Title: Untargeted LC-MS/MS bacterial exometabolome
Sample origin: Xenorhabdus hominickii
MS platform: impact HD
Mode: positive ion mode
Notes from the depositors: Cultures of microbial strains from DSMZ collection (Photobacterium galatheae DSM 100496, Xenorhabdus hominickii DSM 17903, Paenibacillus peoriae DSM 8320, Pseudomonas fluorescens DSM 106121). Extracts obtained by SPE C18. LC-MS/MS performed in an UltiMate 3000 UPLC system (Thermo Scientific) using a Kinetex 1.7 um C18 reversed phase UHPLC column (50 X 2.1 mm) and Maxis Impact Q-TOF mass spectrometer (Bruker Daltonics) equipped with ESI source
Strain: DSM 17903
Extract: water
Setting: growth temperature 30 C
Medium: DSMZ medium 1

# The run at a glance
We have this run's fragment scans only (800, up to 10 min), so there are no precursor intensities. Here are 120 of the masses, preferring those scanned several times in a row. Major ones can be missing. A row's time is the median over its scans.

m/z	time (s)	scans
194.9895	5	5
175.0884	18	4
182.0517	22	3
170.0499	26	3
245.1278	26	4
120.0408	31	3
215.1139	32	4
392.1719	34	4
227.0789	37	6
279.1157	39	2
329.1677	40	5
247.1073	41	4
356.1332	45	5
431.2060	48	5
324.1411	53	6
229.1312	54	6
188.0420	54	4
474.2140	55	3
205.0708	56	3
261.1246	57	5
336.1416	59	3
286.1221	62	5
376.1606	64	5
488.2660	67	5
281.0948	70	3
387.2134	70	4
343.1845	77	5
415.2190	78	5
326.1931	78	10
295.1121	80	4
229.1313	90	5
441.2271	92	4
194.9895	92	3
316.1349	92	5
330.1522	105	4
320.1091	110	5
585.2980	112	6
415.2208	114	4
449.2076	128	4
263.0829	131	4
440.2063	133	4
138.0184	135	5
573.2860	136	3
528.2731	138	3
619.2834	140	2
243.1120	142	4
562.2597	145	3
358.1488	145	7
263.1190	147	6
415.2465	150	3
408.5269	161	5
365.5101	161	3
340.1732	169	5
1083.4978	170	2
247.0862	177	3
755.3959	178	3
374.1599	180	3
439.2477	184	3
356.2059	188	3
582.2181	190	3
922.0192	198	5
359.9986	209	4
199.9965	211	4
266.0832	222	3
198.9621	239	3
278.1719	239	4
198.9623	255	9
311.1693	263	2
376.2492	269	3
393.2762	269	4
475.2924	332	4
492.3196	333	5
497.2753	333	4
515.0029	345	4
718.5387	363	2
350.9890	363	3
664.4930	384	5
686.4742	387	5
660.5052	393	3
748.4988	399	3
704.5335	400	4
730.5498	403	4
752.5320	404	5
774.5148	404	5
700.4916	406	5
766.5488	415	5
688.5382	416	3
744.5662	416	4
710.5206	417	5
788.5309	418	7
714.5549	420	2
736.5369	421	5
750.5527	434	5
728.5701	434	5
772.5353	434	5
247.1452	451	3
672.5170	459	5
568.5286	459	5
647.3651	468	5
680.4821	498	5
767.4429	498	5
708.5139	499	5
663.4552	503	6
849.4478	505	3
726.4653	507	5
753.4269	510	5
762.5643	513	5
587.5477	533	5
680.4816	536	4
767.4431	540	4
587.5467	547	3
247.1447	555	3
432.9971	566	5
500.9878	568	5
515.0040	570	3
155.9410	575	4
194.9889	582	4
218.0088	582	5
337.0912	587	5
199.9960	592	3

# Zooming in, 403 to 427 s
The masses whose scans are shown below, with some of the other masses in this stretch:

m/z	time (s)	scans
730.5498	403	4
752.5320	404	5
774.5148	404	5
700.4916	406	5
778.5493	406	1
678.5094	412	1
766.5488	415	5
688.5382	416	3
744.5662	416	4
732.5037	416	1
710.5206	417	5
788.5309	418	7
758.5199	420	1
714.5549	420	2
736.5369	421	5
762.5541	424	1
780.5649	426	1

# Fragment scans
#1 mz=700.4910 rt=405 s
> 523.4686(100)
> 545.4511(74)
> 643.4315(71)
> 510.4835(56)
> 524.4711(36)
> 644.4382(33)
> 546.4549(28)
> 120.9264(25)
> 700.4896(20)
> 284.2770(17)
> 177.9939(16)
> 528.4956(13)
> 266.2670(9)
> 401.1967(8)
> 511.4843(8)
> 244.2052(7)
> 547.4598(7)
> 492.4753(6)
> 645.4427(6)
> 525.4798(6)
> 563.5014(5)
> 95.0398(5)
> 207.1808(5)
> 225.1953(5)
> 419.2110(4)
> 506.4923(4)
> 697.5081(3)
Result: C36H72NNaO8P+; most likely C36H72NO8P as [M+Na]+. No structure assigned. Confidence 0.88.
Peak assignments: m/z 700.4896 C36H72NNaO8P+ (precursor); m/z 643.4315 C33H65NaO8P+ loss of C3H7N; m/z 563.5014 C34H68NaO4+ loss of C2H4NO4P; m/z 528.4956 C32H66NO4+ loss of C4H6NaO4P

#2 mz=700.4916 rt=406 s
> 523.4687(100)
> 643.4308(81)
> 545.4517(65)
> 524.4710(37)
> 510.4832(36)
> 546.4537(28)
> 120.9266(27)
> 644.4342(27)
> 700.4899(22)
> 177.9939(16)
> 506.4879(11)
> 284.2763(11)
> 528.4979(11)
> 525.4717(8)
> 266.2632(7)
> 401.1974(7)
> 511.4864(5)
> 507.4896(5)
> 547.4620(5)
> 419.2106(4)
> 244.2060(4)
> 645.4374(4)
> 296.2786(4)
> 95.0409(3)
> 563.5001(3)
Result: C36H72NNaO8P+; most likely C36H72NO8P as [M+Na]+. No structure assigned. Confidence 0.88. Likely class: Glycerophospholipids.
Peak assignments: m/z 700.4899 C36H72NNaO8P+ (precursor); m/z 643.4308 C33H65NaO8P+ loss of C3H7N; m/z 528.4979 C32H66NO4+ loss of C4H6NaO4P; m/z 244.2060 C17H26N+

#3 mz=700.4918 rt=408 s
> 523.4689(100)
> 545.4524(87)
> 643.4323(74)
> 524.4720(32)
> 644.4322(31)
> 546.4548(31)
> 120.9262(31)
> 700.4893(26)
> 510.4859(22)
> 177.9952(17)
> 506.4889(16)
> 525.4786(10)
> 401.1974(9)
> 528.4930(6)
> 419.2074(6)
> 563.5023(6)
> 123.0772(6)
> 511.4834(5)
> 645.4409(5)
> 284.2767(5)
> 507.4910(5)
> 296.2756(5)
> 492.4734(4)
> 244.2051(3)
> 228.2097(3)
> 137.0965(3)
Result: C36H72NNaO8P+; most likely C36H72NO8P as [M+Na]+. No structure assigned. Confidence 0.89.
Peak assignments: m/z 700.4893 C36H72NNaO8P+ (precursor); m/z 645.4409 C33H67NaO8P+ loss of C3H5N; m/z 643.4323 C33H65NaO8P+ loss of C3H7N; m/z 563.5023 C34H68NaO4+ loss of C2H4NO4P; m/z 511.4834 C34H64NaO+ loss of C2H8NO7P; m/z 510.4859 C32H64NO3+ loss of C4H8NaO5P; m/z 123.0772 C6H12NaO+

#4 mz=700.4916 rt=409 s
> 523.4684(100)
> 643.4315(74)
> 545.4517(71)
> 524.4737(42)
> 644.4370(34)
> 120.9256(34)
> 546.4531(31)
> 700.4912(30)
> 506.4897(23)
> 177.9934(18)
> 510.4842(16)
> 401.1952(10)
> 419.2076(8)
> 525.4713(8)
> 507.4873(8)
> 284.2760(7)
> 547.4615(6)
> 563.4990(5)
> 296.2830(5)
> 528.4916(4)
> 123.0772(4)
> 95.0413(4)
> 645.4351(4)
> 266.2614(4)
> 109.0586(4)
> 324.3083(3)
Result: C36H72NNaO8P+; most likely C36H72NO8P as [M+Na]+. No structure assigned. Confidence 0.89. Likely class: Glycerophospholipids.
Peak assignments: m/z 700.4912 C36H72NNaO8P+ (precursor); m/z 643.4315 C33H65NaO8P+ loss of C3H7N; m/z 563.4990 C34H68NaO4+ loss of C2H4NO4P; m/z 123.0772 C6H12NaO+

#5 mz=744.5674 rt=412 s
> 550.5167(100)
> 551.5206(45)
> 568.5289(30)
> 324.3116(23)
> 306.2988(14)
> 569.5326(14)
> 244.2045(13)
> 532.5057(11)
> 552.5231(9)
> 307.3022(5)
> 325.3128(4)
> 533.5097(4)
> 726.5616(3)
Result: Best ion formula, uncertain: C41H78NO10+. Confidence 0.58.
Peak assignments: m/z 568.5289 C35H70NO4+ loss of C6H8O6; m/z 550.5167 C35H68NO3+ loss of C6H10O7; m/z 532.5057 C35H66NO2+; m/z 244.2045 C17H26N+

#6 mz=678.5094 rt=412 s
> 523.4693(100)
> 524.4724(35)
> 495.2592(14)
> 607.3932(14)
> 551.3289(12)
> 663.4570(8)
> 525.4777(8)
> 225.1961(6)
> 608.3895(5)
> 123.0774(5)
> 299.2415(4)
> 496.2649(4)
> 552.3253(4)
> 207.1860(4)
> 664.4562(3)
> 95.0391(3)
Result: Ion formula C36H73NO8P+; adduct and structure open. Confidence 0.90. Likely class: Glycerophospholipids.
Peak assignments: m/z 523.4693 C33H63O4+ loss of C3H10NO4P

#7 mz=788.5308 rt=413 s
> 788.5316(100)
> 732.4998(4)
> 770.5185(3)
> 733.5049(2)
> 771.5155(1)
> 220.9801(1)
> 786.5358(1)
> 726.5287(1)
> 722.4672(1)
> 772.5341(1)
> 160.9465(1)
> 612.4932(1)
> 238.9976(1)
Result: Precursor loses H2O to 770.5185, C6H8O6 to 612.4932. Formula: undetermined. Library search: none.

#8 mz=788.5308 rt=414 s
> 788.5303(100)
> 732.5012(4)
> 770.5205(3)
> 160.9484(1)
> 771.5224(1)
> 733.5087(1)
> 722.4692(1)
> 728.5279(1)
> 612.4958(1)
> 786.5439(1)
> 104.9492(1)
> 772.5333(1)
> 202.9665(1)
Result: Precursor loses H2O to 770.5205, C6H8O6 to 612.4958. Formula: undetermined. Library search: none.

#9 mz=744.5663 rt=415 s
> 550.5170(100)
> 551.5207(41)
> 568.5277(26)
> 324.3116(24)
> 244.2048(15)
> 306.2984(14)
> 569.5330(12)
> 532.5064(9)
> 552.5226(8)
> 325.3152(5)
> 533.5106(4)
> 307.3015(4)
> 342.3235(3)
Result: Best ion formula, uncertain: C41H78NO10+. Confidence 0.58.
Peak assignments: m/z 568.5277 C35H70NO4+ loss of C6H8O6; m/z 550.5170 C35H68NO3+ loss of C6H10O7; m/z 532.5064 C35H66NO2+; m/z 244.2048 C17H26N+

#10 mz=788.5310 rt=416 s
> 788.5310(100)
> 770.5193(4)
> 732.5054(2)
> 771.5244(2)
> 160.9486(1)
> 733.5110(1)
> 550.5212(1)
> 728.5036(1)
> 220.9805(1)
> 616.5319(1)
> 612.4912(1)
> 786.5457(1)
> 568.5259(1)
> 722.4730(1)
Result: Precursor loses H2O to 770.5193, C2H4O2 to 728.5036. Formula: undetermined. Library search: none.

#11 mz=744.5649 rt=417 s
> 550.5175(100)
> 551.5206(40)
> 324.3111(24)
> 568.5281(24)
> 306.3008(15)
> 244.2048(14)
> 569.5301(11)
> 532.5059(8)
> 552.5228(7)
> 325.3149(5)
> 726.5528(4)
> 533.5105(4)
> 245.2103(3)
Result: Best ion formula, uncertain: C41H78NO10+. Confidence 0.58.
Peak assignments: m/z 726.5528 C41H76NO9+ loss of H2O; m/z 568.5281 C35H70NO4+ loss of C6H8O6; m/z 550.5175 C35H68NO3+ loss of C6H10O7; m/z 532.5059 C35H66NO2+; m/z 244.2048 C17H26N+

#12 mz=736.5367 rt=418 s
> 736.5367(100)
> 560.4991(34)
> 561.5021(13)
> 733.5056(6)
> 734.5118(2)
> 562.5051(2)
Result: Best ion formula, uncertain: C40H75NNaO9+. This ion alone may not settle the call. Confidence 0.77.
Peak assignments: m/z 736.5367 C40H75NNaO9+ (precursor); m/z 560.4991 C34H67NNaO3+ loss of C6H8O6

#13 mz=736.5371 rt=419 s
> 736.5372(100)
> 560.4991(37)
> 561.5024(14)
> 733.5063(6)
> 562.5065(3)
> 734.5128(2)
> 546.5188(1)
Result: Best ion formula, uncertain: C40H75NNaO9+. This ion alone may not settle the call. Confidence 0.77.
Peak assignments: m/z 736.5372 C40H75NNaO9+ (precursor); m/z 560.4991 C34H67NNaO3+ loss of C6H8O6

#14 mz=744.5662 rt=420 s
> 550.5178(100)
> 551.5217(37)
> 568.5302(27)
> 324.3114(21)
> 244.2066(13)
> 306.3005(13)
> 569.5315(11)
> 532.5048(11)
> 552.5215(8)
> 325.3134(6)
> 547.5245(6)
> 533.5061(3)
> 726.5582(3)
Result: Best ion formula, uncertain: C41H78NO10+. Confidence 0.58.
Peak assignments: m/z 568.5302 C35H70NO4+ loss of C6H8O6; m/z 550.5178 C35H68NO3+ loss of C6H10O7; m/z 547.5245 C40H67+; m/z 532.5048 C35H66NO2+; m/z 244.2066 C17H26N+

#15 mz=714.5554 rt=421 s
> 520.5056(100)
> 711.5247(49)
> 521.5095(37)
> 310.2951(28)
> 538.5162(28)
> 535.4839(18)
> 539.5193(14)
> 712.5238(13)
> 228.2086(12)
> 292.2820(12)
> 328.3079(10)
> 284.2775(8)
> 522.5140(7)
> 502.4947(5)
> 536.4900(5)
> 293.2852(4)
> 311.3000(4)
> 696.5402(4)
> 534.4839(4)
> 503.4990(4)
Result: Best ion formula, uncertain: C40H76NO9+. Confidence 0.79.
Peak assignments: m/z 538.5162 C34H68NO3+ loss of C6H8O6; m/z 535.4839 C38H63O+; m/z 520.5056 C34H66NO2+ loss of C6H10O7; m/z 502.4947 C34H64NO+

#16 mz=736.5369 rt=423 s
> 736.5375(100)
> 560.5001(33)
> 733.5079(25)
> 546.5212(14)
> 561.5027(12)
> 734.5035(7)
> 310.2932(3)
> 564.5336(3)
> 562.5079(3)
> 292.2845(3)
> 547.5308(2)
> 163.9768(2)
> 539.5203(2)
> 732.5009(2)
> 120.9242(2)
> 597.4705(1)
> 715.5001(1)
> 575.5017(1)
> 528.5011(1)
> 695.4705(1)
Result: Best ion formula, uncertain: C40H75NNaO9+. This ion alone may not settle the call. Confidence 0.75.
Peak assignments: m/z 736.5375 C40H75NNaO9+ (precursor); m/z 560.5001 C34H67NNaO3+ loss of C6H8O6

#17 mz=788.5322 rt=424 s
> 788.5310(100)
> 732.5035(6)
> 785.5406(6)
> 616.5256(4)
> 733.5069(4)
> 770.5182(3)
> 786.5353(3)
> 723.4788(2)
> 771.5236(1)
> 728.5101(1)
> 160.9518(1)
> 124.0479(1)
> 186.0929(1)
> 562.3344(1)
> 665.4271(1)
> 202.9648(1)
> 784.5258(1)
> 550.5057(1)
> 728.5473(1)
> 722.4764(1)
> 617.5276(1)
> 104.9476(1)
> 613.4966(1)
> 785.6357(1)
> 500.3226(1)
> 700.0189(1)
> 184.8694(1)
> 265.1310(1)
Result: Precursor loses H2O to 770.5182, C2H4O2 to 728.5101. Formula: undetermined. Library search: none.

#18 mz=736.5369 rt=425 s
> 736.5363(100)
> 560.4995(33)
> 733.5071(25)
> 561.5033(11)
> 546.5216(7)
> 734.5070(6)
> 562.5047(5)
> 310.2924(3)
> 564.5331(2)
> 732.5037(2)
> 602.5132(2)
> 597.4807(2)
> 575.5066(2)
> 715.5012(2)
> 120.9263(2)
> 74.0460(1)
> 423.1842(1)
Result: Best ion formula, uncertain: C40H75NNaO9+. This ion alone may not settle the call.

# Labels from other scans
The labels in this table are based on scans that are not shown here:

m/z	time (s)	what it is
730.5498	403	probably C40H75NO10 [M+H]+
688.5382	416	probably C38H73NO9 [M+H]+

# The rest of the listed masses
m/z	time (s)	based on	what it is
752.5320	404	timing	probably [M+Na]+ of the molecule that gives 730.5498 (C40H75NO10)
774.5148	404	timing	probably [M+2Na-H]+ of the molecule that gives 730.5498 (C40H75NO10)
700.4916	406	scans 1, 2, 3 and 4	probably C36H72NO8P [M+Na]+
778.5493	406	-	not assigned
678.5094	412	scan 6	C36H73NO8P+
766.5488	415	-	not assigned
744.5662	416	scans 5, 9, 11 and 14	tentatively C41H78NO10+
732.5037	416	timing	probably [M+2Na-H]+ of the molecule that gives 688.5382 (C38H73NO9)
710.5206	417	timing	probably [M+Na]+ of the molecule that gives 688.5382 (C38H73NO9)
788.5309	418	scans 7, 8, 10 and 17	not assigned
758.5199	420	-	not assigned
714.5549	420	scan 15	tentatively C40H76NO9+
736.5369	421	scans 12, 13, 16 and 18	tentatively C40H75NNaO9+
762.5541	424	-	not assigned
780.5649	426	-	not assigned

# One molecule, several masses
- At 403 s, 3 masses probably come from one molecule, C40H75NO10: 730.5498 [M+H]+, 752.5320 [M+Na]+ and 774.5148 [M+2Na-H]+.
- At 416 s, 3 masses probably come from one molecule, C38H73NO9: 688.5382 [M+H]+, 710.5206 [M+Na]+ and 732.5037 [M+2Na-H]+.